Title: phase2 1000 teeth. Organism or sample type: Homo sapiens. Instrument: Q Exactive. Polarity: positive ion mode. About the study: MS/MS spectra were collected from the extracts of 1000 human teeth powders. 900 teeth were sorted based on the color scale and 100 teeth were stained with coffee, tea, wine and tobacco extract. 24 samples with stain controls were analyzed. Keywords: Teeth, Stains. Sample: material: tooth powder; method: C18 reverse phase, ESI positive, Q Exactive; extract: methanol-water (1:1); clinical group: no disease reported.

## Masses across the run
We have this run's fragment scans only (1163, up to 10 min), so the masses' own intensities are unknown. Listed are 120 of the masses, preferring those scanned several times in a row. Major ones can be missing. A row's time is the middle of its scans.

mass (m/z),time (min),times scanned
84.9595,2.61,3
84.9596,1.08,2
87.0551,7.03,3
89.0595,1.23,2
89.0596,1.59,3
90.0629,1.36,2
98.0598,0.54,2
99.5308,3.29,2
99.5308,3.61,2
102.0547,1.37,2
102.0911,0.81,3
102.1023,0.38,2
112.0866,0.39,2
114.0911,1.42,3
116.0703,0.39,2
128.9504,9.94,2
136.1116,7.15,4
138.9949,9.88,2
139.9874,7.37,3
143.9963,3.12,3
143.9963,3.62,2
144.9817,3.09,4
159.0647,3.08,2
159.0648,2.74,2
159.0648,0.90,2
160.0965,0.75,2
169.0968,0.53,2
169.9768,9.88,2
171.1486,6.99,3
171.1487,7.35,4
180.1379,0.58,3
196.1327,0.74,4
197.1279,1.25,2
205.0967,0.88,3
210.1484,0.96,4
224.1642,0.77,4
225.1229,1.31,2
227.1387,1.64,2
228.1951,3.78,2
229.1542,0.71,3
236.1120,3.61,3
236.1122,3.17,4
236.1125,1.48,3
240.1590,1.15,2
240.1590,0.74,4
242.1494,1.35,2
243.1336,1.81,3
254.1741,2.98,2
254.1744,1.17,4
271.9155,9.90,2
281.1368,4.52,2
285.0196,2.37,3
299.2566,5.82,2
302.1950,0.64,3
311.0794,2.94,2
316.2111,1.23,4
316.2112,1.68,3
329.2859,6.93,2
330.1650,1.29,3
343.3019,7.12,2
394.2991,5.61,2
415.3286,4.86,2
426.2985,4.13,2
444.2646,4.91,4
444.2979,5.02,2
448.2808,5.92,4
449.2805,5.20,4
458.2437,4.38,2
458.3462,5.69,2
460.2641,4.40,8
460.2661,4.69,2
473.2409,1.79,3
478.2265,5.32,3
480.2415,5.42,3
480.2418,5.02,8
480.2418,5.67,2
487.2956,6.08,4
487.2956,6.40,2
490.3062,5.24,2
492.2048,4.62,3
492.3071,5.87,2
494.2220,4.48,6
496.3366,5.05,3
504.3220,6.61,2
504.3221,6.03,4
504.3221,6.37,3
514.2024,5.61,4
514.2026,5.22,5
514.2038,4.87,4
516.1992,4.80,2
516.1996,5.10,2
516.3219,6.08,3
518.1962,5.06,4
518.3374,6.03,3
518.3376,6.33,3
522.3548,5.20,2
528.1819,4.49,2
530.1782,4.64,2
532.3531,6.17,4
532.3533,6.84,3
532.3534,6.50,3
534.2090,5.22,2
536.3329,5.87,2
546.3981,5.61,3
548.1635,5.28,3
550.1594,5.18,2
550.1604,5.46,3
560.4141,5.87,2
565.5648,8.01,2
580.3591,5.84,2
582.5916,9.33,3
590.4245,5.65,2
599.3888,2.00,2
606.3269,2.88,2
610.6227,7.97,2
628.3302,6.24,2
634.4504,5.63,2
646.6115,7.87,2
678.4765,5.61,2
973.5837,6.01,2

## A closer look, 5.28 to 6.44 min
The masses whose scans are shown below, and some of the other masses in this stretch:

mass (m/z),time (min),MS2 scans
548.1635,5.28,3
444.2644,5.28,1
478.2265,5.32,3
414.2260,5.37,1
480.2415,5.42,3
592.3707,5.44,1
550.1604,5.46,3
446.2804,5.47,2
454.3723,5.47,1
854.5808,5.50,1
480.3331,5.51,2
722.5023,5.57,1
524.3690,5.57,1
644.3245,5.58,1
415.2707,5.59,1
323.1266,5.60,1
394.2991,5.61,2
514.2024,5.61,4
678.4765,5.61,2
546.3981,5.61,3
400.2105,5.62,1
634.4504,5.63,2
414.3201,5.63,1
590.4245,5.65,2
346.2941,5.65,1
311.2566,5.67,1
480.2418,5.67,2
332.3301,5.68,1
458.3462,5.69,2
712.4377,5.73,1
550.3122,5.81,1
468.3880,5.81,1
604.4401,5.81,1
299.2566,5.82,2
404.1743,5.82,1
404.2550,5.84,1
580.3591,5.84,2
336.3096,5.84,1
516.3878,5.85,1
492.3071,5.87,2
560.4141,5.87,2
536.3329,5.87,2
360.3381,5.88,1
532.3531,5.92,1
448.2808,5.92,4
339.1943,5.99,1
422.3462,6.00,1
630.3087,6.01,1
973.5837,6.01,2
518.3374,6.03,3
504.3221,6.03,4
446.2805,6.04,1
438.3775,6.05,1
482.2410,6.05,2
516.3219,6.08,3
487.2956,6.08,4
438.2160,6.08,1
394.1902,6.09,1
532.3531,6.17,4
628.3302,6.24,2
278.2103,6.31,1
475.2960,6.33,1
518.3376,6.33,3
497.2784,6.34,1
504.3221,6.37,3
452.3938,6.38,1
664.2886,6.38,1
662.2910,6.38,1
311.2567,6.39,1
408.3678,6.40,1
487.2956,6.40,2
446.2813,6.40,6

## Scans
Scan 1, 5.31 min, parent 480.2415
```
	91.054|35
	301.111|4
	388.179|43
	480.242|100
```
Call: Candidate ion formulas, none certain: C21H38NO11+, score 0.77. Assuming C21H38NO11+: fragments: 388.179 C14H30NO11+, 301.111 C10H21O10+, 91.054 C7H7+. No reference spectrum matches.

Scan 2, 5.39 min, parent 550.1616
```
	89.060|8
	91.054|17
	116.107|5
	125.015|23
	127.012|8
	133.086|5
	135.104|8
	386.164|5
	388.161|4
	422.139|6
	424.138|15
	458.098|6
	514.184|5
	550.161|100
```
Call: Losses from the precursor: HCl to 514.184. Fragments with one fitting formula: 133.086 C6H13O3+, 116.107 C6H14NO+, 91.054 C7H7+, 89.060 C4H9O2+. No confident formula. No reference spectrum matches.

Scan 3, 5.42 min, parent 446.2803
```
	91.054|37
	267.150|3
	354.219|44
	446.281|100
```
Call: [M]+ of C27H41ClNO2; best candidate, uncertain: Strepthonium A, CC(C)(C)CC(C)(C)c1ccc(OCCOCC[N+](C)(C)Cc2ccccc2)c(Cl)c1. Class: Benzene and substituted derivatives.
Structure candidates for C27H41ClNO2 [M]+, most likely first:
Strepthonium A, CC(C)(C)CC(C)(C)c1ccc(OCCOCC[N+](C)(C)Cc2ccccc2)c(Cl)c1: 0.65
none of these: 0.35
Peaks:
91.054 = C7H7+
267.150 = C16H24ClO+
354.219 = C20H33ClNO2+
446.281 = precursor

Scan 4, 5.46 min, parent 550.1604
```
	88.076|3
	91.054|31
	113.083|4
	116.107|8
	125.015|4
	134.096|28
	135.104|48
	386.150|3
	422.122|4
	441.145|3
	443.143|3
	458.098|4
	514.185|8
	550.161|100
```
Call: Losses from the precursor: HCl to 514.185. Fragments with one fitting formula: 134.096 C9H12N+, 116.107 C6H14NO+, 91.054 C7H7+, 88.076 C4H10NO+. No confident formula. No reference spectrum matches.

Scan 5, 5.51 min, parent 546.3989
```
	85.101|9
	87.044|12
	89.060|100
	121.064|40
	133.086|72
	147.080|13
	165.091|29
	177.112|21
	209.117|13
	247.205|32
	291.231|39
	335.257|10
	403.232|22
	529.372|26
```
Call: Tentatively CCCCCCCCCc1ccc(OCCOCCOCCOCCOCCOCCOCCO)cc1 or a related isomer (C29H52O8, [M+NH4]+). Class: Benzene and substituted derivatives.
Structure candidates for C29H52O8 [M+NH4]+, most likely first:
CCCCCCCCCc1ccc(OCCOCCOCCOCCOCCOCCOCCO)cc1: 0.22
CCCCCCC(C)(C)c1ccc(OCCOCCOCCOCCOCCOCCOCCO)cc1: 0.18
none of these: 0.60
Peaks:
85.101 = C6H13+
87.044 = C4H7O2+
121.064 = C8H9O+
147.080 = C10H11O+
165.091 = C10H13O2+
209.117 = C12H17O3+
247.205 = C17H27O+
291.231 = C19H31O2+
403.232 = C20H35O8+
529.372 = C29H53O8+

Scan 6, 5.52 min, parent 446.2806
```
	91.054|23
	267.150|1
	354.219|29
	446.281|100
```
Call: [M]+ of C27H41ClNO2; best candidate, uncertain: Strepthonium A, CC(C)(C)CC(C)(C)c1ccc(OCCOCC[N+](C)(C)Cc2ccccc2)c(Cl)c1. Class: Benzene and substituted derivatives.
Structure candidates for C27H41ClNO2 [M]+, most likely first:
Strepthonium A, CC(C)(C)CC(C)(C)c1ccc(OCCOCC[N+](C)(C)Cc2ccccc2)c(Cl)c1: 0.65
none of these: 0.35
Peaks:
91.054 = C7H7+
267.150 = C16H24ClO+
354.219 = C20H33ClNO2+
446.281 = precursor

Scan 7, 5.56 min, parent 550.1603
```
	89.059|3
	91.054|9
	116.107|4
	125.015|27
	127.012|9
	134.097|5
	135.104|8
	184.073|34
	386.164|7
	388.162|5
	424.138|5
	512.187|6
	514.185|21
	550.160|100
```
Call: Losses from the precursor: HCl to 514.185. Fragments with one fitting formula: 134.097 C9H12N+, 91.054 C7H7+, 89.059 C4H9O2+. No confident formula. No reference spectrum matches.

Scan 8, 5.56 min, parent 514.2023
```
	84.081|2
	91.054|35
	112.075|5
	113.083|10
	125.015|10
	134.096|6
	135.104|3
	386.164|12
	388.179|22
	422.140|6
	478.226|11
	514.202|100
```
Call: Losses from the precursor: HCl to 478.226. Fragments with one fitting formula: 134.096 C9H12N+, 112.075 C6H10NO+, 91.054 C7H7+, 84.081 C5H10N+. No confident formula. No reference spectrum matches.

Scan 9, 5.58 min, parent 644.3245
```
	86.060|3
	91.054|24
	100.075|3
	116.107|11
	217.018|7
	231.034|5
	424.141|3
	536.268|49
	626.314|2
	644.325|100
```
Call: Candidate ion formulas, none certain: C31H50NO13+, score 0.81. Assuming C31H50NO13+: peaks explained: 626.314 C31H48NO12+, 536.268 C24H42NO12+, 116.107 C6H14NO+, 100.075 C5H10NO+, 91.054 C7H7+, 86.060 C4H8NO+. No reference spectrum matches.

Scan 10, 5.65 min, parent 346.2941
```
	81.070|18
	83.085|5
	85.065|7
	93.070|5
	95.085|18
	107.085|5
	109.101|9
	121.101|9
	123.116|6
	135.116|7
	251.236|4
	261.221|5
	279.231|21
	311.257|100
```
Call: Ion C19H40NO4+, likely [M+NH4]+ of C19H36O4; structure open.
Peaks:
81.070 = C6H9+
83.085 = C6H11+
85.065 = C5H9O+
93.070 = C7H9+
95.085 = C7H11+
107.085 = C8H11+
109.101 = C8H13+
121.101 = C9H13+
123.116 = C9H15+
135.116 = C10H15+
251.236 = C17H31O+
261.221 = C18H29O+
279.231 = C18H31O2+
311.257 = C19H35O3+

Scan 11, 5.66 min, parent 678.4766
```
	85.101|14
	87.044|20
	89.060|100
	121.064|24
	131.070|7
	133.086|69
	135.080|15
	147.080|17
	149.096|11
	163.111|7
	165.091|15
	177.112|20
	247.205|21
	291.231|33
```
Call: Tentatively CCCCCCCCCc1ccc(OCCOCCOCCOCCOCCOCCOCCOCCOCCOCCO)cc1 or a related isomer (C35H64O11, [M+NH4]+). Class: Phenol ethers.
Structure candidates for C35H64O11 [M+NH4]+, most likely first:
CCCCCCCCCc1ccc(OCCOCCOCCOCCOCCOCCOCCOCCOCCOCCO)cc1: 0.18
CCCCCCC(C)(C)c1ccc(OCCOCCOCCOCCOCCOCCOCCOCCOCCOCCO)cc1: 0.14
CC(C)CC(C)CC(C)c1ccc(OCCOCCOCCOCCOCCOCCOCCOCCOCCOCCO)cc1: 0.06
none of these: 0.62
Peaks:
85.101 = C6H13+
87.044 = C4H7O2+
89.060 = C4H9O2+
121.064 = C8H9O+
131.070 = C6H11O3+
133.086 = C6H13O3+
135.080 = C9H11O+
147.080 = C10H11O+
149.096 = C10H13O+
163.111 = C11H15O+
165.091 = C10H13O2+
177.112 = C8H17O4+
247.205 = C17H27O+
291.231 = C19H31O2+

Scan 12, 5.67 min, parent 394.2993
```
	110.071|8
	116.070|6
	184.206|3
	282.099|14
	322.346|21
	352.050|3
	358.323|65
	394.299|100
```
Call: Losses from the precursor: HCl to 358.323. Fragments with one fitting formula: 116.070 C5H10NO2+, 110.071 C5H8N3+. No confident formula. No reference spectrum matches.

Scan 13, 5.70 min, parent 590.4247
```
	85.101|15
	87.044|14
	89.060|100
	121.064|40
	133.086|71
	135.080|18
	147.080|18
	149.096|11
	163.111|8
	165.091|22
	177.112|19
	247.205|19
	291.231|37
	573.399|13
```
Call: Tentatively CCCCCCCCCc1ccc(OCCOCCOCCOCCOCCOCCOCCOCCO)cc1 or a related isomer (C31H56O9, [M+NH4]+). Class: Phenol ethers.
Structure candidates for C31H56O9 [M+NH4]+, most likely first:
CCCCCCCCCc1ccc(OCCOCCOCCOCCOCCOCCOCCOCCO)cc1: 0.30
CCCCCCC(C)(C)c1ccc(OCCOCCOCCOCCOCCOCCOCCOCCO)cc1: 0.20
none of these: 0.50
Peaks:
85.101 = C6H13+
87.044 = C4H7O2+
121.064 = C8H9O+
135.080 = C9H11O+
147.080 = C10H11O+
149.096 = C10H13O+
163.111 = C11H15O+
165.091 = C10H13O2+
247.205 = C17H27O+
291.231 = C19H31O2+
573.399 = C31H57O9+

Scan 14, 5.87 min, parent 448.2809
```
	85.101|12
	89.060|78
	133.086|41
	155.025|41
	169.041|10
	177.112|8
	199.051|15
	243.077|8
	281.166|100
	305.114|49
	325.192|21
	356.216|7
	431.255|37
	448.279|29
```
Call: Ion C23H43ClNO5+, likely [M+NH4]+ of C23H39ClO5; structure open.
Peaks:
85.101 = C6H13+
155.025 = C8H8ClO+
169.041 = C9H10ClO+
199.051 = C10H12ClO2+
243.077 = C12H16ClO3+
305.114 = C14H22ClO5+
431.255 = C23H40ClO5+
448.279 = precursor

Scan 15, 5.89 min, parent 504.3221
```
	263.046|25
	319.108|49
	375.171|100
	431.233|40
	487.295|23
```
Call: [M+NH4]+ of C29H43O4P; best candidate, uncertain: CC(C)(C)c1cc2c(c(C(C)(C)C)c1)OP(=O)(O)Oc1c(cc(C(C)(C)C)cc1C(C)(C)C)C2.
Structure candidates for C29H43O4P [M+NH4]+, most likely first:
CC(C)(C)c1cc2c(c(C(C)(C)C)c1)OP(=O)(O)Oc1c(cc(C(C)(C)C)cc1C(C)(C)C)C2: 0.63
none of these: 0.37
Peaks:
263.046 = C13H12O4P+
319.108 = C17H20O4P+
375.171 = C21H28O4P+
431.233 = C25H36O4P+
487.295 = C29H44O4P+

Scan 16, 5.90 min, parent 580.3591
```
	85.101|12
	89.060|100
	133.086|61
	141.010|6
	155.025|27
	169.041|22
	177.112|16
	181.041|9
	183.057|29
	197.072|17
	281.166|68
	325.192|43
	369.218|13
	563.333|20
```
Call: Ion C29H55ClNO8+, likely [M+NH4]+ of C29H51ClO8; structure open.
Structure candidates for C29H51ClO8 [M+NH4]+, most likely first:
CCCCCCCCCc1ccc(OCCOCCOCCOCCOCCOCCOCCO)c(Cl)c1 (in silico): 0.16
none of these: 0.84
Peaks:
85.101 = C6H13+
141.010 = C7H6ClO+
155.025 = C8H8ClO+
169.041 = C9H10ClO+
181.041 = C10H10ClO+
183.057 = C10H12ClO+
197.072 = C11H14ClO+
281.166 = C17H26ClO+
563.333 = C29H52ClO8+

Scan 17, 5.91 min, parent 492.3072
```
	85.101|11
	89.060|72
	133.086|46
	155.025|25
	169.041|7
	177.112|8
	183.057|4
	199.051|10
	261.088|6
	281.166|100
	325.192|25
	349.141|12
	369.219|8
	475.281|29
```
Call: Ion C25H47ClNO6+, likely [M+NH4]+ of C25H43ClO6; structure open. This scan alone may not settle the call.
Structure candidates for C25H43ClO6 [M+NH4]+, most likely first:
CCCCCCCCCc1ccc(OCCOCCOCCOCCOCCO)c(Cl)c1 (in silico): 0.11
CCCCCCC(C)(C)c1ccc(OCCOCCOCCOCCOCCO)c(Cl)c1 (in silico): 0.04
none of these: 0.85
Peaks:
85.101 = C6H13+
155.025 = C8H8ClO+
169.041 = C9H10ClO+
183.057 = C10H12ClO+
199.051 = C10H12ClO2+
261.088 = C12H18ClO4+
349.141 = C16H26ClO6+
475.281 = C25H44ClO6+

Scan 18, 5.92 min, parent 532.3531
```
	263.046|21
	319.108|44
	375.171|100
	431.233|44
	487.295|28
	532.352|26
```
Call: Losses from the precursor: C2H7N to 487.295. Candidate ion formulas, none certain: C31H51NO4P+, score 0.37. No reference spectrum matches.

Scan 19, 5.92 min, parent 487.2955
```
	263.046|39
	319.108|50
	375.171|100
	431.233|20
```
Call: Appears at about the same time as scan 15, and together they fit one molecule, C29H43O4P, as [M+NH4]+ there and [M+H]+ here. [M+H]+ of C29H43O4P; best candidate, uncertain: CC(C)(C)c1cc2c(c(C(C)(C)C)c1)OP(=O)(O)Oc1c(cc(C(C)(C)C)cc1C(C)(C)C)C2. Class: Organic phosphoric acids and derivatives.
Structure candidates for C29H43O4P [M+H]+, most likely first:
CC(C)(C)c1cc2c(c(C(C)(C)C)c1)OP(=O)(O)Oc1c(cc(C(C)(C)C)cc1C(C)(C)C)C2: 0.54
CC(C)(C)c1ccc2c(C(C)(C)C)c1Cc1c(C(C)(C)C)ccc(c1C(C)(C)C)OP(=O)(O)O2: 0.04
COP1(=O)Oc2c(cc(C(C)(C)C)cc2C(C)(C)C)-c2cc(C(C)(C)C)cc(C(C)(C)C)c2O1: 0.04
CC(C)(C)c1cc2c(c(C(C)(C)C)c1)Cc1c(cc(C(C)(C)C)cc1C(C)(C)C)OP(=O)(O)O2: 0.04
none of these: 0.34
Peaks:
263.046 = C13H12O4P+
319.108 = C17H20O4P+
375.171 = C21H28O4P+
431.233 = C25H36O4P+

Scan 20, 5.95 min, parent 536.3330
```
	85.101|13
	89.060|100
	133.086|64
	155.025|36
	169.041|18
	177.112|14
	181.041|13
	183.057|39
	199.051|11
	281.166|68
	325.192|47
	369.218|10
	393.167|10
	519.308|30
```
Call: Tentative composition C26H51NO8P+. This ion alone may not settle the call.
Peaks:
85.101 = C6H13+
89.060 = C4H9O2+
133.086 = C6H13O3+
177.112 = C8H17O4+
199.051 = C9H12O3P+
393.167 = C17H30O8P+
519.308 = C26H48O8P+

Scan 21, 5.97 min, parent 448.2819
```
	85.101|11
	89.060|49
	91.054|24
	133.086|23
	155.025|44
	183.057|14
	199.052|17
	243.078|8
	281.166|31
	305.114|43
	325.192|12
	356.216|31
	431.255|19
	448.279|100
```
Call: Ion C23H43ClNO5+, likely [M+NH4]+ of C23H39ClO5; structure open.
Peaks:
85.101 = C6H13+
91.054 = C7H7+
155.025 = C8H8ClO+
183.057 = C10H12ClO+
199.052 = C10H12ClO2+
243.078 = C12H16ClO3+
305.114 = C14H22ClO5+
431.255 = C23H40ClO5+
448.279 = precursor

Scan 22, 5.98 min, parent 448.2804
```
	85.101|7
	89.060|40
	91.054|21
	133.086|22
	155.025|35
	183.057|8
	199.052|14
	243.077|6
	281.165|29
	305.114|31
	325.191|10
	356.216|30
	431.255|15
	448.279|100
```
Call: Ion C23H43ClNO5+, likely [M+NH4]+ of C23H39ClO5; structure open.
Peaks:
85.101 = C6H13+
91.054 = C7H7+
155.025 = C8H8ClO+
183.057 = C10H12ClO+
199.052 = C10H12ClO2+
243.077 = C12H16ClO3+
305.114 = C14H22ClO5+
431.255 = C23H40ClO5+
448.279 = precursor

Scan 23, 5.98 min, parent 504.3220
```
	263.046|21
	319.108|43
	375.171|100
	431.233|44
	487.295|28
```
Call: [M+NH4]+ of C29H43O4P; best candidate, uncertain: CC(C)(C)c1cc2c(c(C(C)(C)C)c1)OP(=O)(O)Oc1c(cc(C(C)(C)C)cc1C(C)(C)C)C2.
Structure candidates for C29H43O4P [M+NH4]+, most likely first:
CC(C)(C)c1cc2c(c(C(C)(C)C)c1)OP(=O)(O)Oc1c(cc(C(C)(C)C)cc1C(C)(C)C)C2: 0.63
none of these: 0.37
Peaks:
263.046 = C13H12O4P+
319.108 = C17H20O4P+
375.171 = C21H28O4P+
431.233 = C25H36O4P+
487.295 = C29H44O4P+

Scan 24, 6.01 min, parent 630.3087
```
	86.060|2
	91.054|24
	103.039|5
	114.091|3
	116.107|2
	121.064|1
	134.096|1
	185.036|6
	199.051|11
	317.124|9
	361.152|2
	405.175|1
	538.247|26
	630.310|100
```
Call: Fragments with one fitting formula: 134.096 C9H12N+, 116.107 C6H14NO+, 114.091 C6H12NO+, 103.039 C4H7O3+, 91.054 C7H7+, 86.060 C4H8NO+. No confident formula. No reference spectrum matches.

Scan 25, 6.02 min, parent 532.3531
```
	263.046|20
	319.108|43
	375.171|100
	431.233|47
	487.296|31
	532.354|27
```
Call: Losses from the precursor: C2H7N to 487.296. Candidate ion formulas, none certain: C31H51NO4P+, score 0.36. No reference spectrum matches.

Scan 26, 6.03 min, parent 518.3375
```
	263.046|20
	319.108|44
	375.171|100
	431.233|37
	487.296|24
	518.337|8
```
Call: Losses from the precursor: CH5N to 487.296. Candidate ion formulas, none certain: C30H49NO4P+, score 0.37. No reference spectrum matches.

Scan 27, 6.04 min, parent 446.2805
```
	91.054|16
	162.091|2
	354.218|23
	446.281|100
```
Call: [M]+ of C27H41ClNO2; best candidate, uncertain: Strepthonium A, CC(C)(C)CC(C)(C)c1ccc(OCCOCC[N+](C)(C)Cc2ccccc2)c(Cl)c1. Class: Benzene and substituted derivatives.
Structure candidates for C27H41ClNO2 [M]+, most likely first:
Strepthonium A, CC(C)(C)CC(C)(C)c1ccc(OCCOCC[N+](C)(C)Cc2ccccc2)c(Cl)c1: 0.65
none of these: 0.35
Peaks:
91.054 = C7H7+
162.091 = C10H12NO+
354.218 = C20H33ClNO2+
446.281 = precursor

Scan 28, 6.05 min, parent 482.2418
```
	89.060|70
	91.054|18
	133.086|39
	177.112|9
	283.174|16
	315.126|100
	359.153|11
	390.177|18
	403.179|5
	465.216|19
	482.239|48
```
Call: Ion C23H42Cl2NO5+, likely [M+NH4]+ of C23H38Cl2O5; structure open.

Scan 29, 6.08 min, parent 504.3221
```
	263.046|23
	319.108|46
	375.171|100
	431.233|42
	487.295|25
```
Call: [M+NH4]+ of C29H43O4P; best candidate, uncertain: CC(C)(C)c1cc2c(c(C(C)(C)C)c1)OP(=O)(O)Oc1c(cc(C(C)(C)C)cc1C(C)(C)C)C2.
Structure candidates for C29H43O4P [M+NH4]+, most likely first:
CC(C)(C)c1cc2c(c(C(C)(C)C)c1)OP(=O)(O)Oc1c(cc(C(C)(C)C)cc1C(C)(C)C)C2: 0.63
none of these: 0.37
Peaks:
263.046 = C13H12O4P+
319.108 = C17H20O4P+
375.171 = C21H28O4P+
431.233 = C25H36O4P+
487.295 = C29H44O4P+

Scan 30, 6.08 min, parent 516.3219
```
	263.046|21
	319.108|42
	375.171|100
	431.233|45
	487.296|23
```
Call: Tentative composition C32H42N3O3+. This scan alone may not settle the call.
Peaks:
319.108 = C19H15N2O3+
375.171 = C23H23N2O3+
431.233 = C27H31N2O3+
487.296 = C31H39N2O3+

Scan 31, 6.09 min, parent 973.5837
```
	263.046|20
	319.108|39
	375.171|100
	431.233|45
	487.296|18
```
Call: Elutes with scan 15, and together they fit one molecule, C29H43O4P, as [M+NH4]+ there and [2M+H]+ here. That would make the ion C58H87O8P2+.
Peaks:
263.046 = C13H12O4P+
319.108 = C17H20O4P+
375.171 = C21H28O4P+
431.233 = C25H36O4P+

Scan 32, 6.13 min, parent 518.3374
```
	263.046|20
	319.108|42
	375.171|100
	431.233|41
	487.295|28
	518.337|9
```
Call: Losses from the precursor: CH5N to 487.295. Candidate ion formulas, none certain: C30H49NO4P+, score 0.37. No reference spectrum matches.

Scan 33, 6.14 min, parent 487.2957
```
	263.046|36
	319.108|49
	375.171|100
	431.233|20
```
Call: This mass peaks at the same time as that of scan 15, and the two masses fit one molecule, C29H43O4P, as [M+NH4]+ there and [M+H]+ here. [M+H]+ of C29H43O4P; best candidate, uncertain: CC(C)(C)c1cc2c(c(C(C)(C)C)c1)OP(=O)(O)Oc1c(cc(C(C)(C)C)cc1C(C)(C)C)C2. Class: Organic phosphoric acids and derivatives.
Structure candidates for C29H43O4P [M+H]+, most likely first:
CC(C)(C)c1cc2c(c(C(C)(C)C)c1)OP(=O)(O)Oc1c(cc(C(C)(C)C)cc1C(C)(C)C)C2: 0.54
CC(C)(C)c1ccc2c(C(C)(C)C)c1Cc1c(C(C)(C)C)ccc(c1C(C)(C)C)OP(=O)(O)O2: 0.04
COP1(=O)Oc2c(cc(C(C)(C)C)cc2C(C)(C)C)-c2cc(C(C)(C)C)cc(C(C)(C)C)c2O1: 0.04
CC(C)(C)c1cc2c(c(C(C)(C)C)c1)Cc1c(cc(C(C)(C)C)cc1C(C)(C)C)OP(=O)(O)O2: 0.04
none of these: 0.34
Peaks:
263.046 = C13H12O4P+
319.108 = C17H20O4P+
375.171 = C21H28O4P+
431.233 = C25H36O4P+

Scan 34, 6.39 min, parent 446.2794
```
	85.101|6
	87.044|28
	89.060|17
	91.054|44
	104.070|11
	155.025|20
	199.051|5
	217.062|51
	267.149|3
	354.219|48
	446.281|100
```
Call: Tentative composition C27H41ClNO2+.
Peaks:
85.101 = C6H13+
87.044 = C4H7O2+
91.054 = C7H7+
104.070 = C4H10NO2+
155.025 = C8H8ClO+
199.051 = C10H12ClO2+
267.149 = C16H24ClO+
354.219 = C20H33ClNO2+
446.281 = precursor

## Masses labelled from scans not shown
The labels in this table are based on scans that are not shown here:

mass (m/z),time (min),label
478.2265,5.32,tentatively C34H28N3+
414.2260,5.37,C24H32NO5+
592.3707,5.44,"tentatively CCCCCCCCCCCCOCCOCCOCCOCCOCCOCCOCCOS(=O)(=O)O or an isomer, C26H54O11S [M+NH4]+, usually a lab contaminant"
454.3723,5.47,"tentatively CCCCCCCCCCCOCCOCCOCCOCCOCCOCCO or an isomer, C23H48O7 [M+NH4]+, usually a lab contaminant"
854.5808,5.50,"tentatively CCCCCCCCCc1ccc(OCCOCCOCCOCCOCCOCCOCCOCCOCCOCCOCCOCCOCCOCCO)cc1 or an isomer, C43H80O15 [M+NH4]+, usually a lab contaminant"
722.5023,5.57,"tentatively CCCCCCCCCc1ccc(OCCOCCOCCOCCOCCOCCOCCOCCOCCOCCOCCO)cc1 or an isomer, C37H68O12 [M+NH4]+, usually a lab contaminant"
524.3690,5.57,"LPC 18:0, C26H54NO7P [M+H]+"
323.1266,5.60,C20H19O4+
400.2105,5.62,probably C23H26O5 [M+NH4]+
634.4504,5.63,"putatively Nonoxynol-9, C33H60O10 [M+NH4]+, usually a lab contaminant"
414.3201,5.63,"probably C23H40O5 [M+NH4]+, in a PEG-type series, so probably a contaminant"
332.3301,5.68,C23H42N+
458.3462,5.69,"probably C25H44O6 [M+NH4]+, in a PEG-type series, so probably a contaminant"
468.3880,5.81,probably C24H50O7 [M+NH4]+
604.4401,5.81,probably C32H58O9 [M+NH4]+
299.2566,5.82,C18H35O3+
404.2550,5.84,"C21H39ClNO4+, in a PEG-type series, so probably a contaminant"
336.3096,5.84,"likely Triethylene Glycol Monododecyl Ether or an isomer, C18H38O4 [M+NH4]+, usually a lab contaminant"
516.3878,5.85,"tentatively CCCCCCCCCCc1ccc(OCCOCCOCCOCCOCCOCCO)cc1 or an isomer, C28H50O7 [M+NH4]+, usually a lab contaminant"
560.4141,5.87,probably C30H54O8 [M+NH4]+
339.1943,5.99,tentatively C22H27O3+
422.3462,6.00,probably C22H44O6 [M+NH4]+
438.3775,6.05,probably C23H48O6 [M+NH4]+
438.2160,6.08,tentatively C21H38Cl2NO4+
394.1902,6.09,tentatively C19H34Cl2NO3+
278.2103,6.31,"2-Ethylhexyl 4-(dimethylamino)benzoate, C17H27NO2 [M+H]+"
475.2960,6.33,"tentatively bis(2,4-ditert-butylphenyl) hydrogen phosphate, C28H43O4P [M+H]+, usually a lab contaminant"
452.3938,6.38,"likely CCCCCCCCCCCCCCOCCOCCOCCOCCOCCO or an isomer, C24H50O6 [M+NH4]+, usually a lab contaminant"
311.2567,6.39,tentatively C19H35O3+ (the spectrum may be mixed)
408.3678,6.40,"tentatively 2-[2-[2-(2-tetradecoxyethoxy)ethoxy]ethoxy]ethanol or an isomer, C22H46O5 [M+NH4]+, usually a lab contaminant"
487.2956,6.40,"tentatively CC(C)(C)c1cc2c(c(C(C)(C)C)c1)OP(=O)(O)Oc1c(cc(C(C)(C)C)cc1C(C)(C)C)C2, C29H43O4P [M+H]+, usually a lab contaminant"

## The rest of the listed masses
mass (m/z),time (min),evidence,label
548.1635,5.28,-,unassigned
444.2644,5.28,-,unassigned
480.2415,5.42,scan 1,unassigned
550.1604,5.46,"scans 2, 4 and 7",unassigned
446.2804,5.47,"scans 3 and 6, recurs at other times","tentatively Strepthonium A, C27H41ClNO2 [M]+ (perhaps background, or a peak's tail)"
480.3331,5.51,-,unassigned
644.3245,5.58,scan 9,unassigned
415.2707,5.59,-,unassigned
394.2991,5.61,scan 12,unassigned
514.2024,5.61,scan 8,unassigned
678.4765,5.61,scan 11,"tentatively CCCCCCCCCc1ccc(OCCOCCOCCOCCOCCOCCOCCOCCOCCOCCO)cc1 or an isomer, C35H64O11 [M+NH4]+, usually a lab contaminant"
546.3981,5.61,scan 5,"tentatively CCCCCCCCCc1ccc(OCCOCCOCCOCCOCCOCCOCCO)cc1 or an isomer, C29H52O8 [M+NH4]+, usually a lab contaminant"
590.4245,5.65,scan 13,"tentatively CCCCCCCCCc1ccc(OCCOCCOCCOCCOCCOCCOCCOCCO)cc1 or an isomer, C31H56O9 [M+NH4]+, usually a lab contaminant"
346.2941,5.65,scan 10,probably C19H36O4 [M+NH4]+
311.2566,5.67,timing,probably [M+H-H2O]+ of the molecule that gives 346.2941 (C19H36O4)
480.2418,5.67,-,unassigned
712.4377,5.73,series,"likely a PEG-type polymer or detergent, in a series with steps of C2H4O"
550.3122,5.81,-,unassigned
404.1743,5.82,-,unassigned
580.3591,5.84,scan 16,"probably C29H51ClO8 [M+NH4]+, in a PEG-type series, so probably a contaminant"
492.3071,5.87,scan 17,"probably C25H43ClO6 [M+NH4]+, in a PEG-type series, so probably a contaminant"
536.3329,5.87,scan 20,"tentatively C26H51NO8P+, in a PEG-type series, so probably a contaminant"
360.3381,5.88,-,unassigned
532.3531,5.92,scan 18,unassigned
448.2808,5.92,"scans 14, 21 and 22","probably C23H39ClO5 [M+NH4]+, in a PEG-type series, so probably a contaminant"
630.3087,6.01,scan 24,unassigned
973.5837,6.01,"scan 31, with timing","probably [2M+H]+ of the molecule that gives 487.2956 (C29H43O4P), usually a lab contaminant"
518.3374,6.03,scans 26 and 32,unassigned
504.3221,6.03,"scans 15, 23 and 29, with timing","probably [M+NH4]+ of the molecule that gives 487.2956 (C29H43O4P), usually a lab contaminant"
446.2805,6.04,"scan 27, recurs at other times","tentatively Strepthonium A, C27H41ClNO2 [M]+ (perhaps background, or a peak's tail)"
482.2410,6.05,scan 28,probably C23H38Cl2O5 [M+NH4]+
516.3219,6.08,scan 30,tentatively C32H42N3O3+
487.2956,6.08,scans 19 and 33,"tentatively CC(C)(C)c1cc2c(c(C(C)(C)C)c1)OP(=O)(O)Oc1c(cc(C(C)(C)C)cc1C(C)(C)C)C2, C29H43O4P [M+H]+, usually a lab contaminant"
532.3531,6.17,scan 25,unassigned
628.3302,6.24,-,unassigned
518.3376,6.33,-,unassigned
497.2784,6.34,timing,"probably [M+Na]+ of the molecule that gives 475.2960 (C28H43O4P), usually a lab contaminant"
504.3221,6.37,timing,"probably [M+NH4]+ of the molecule that gives 487.2956 (C29H43O4P), usually a lab contaminant"
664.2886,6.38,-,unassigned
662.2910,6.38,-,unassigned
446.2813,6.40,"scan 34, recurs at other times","tentatively C27H41ClNO2+ (perhaps background, or a peak's tail)"

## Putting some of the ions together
- At 5.65 min, 2 masses probably come from one molecule, C19H36O4: 346.2941 [M+NH4]+ and 311.2566 [M+H-H2O]+.
- At 6.08 min, 3 masses probably come from one molecule, tentatively CC(C)(C)c1cc2c(c(C(C)(C)C)c1)OP(=O)(O)Oc1c(cc(C(C)(C)C)cc1C(C)(C)C)C2 (C29H43O4P), usually a lab contaminant: 487.2956 [M+H]+, 504.3221 [M+NH4]+ and 973.5837 [2M+H]+.
- At 6.33 min, 2 masses probably come from one molecule, tentatively bis(2,4-ditert-butylphenyl) hydrogen phosphate (C28H43O4P), usually a lab contaminant: 475.2960 [M+H]+ and 497.2784 [M+Na]+.
- At 6.40 min, 2 masses probably come from one molecule, tentatively CC(C)(C)c1cc2c(c(C(C)(C)C)c1)OP(=O)(O)Oc1c(cc(C(C)(C)C)cc1C(C)(C)C)C2 (C29H43O4P), usually a lab contaminant: 487.2956 [M+H]+ and 504.3221 [M+NH4]+.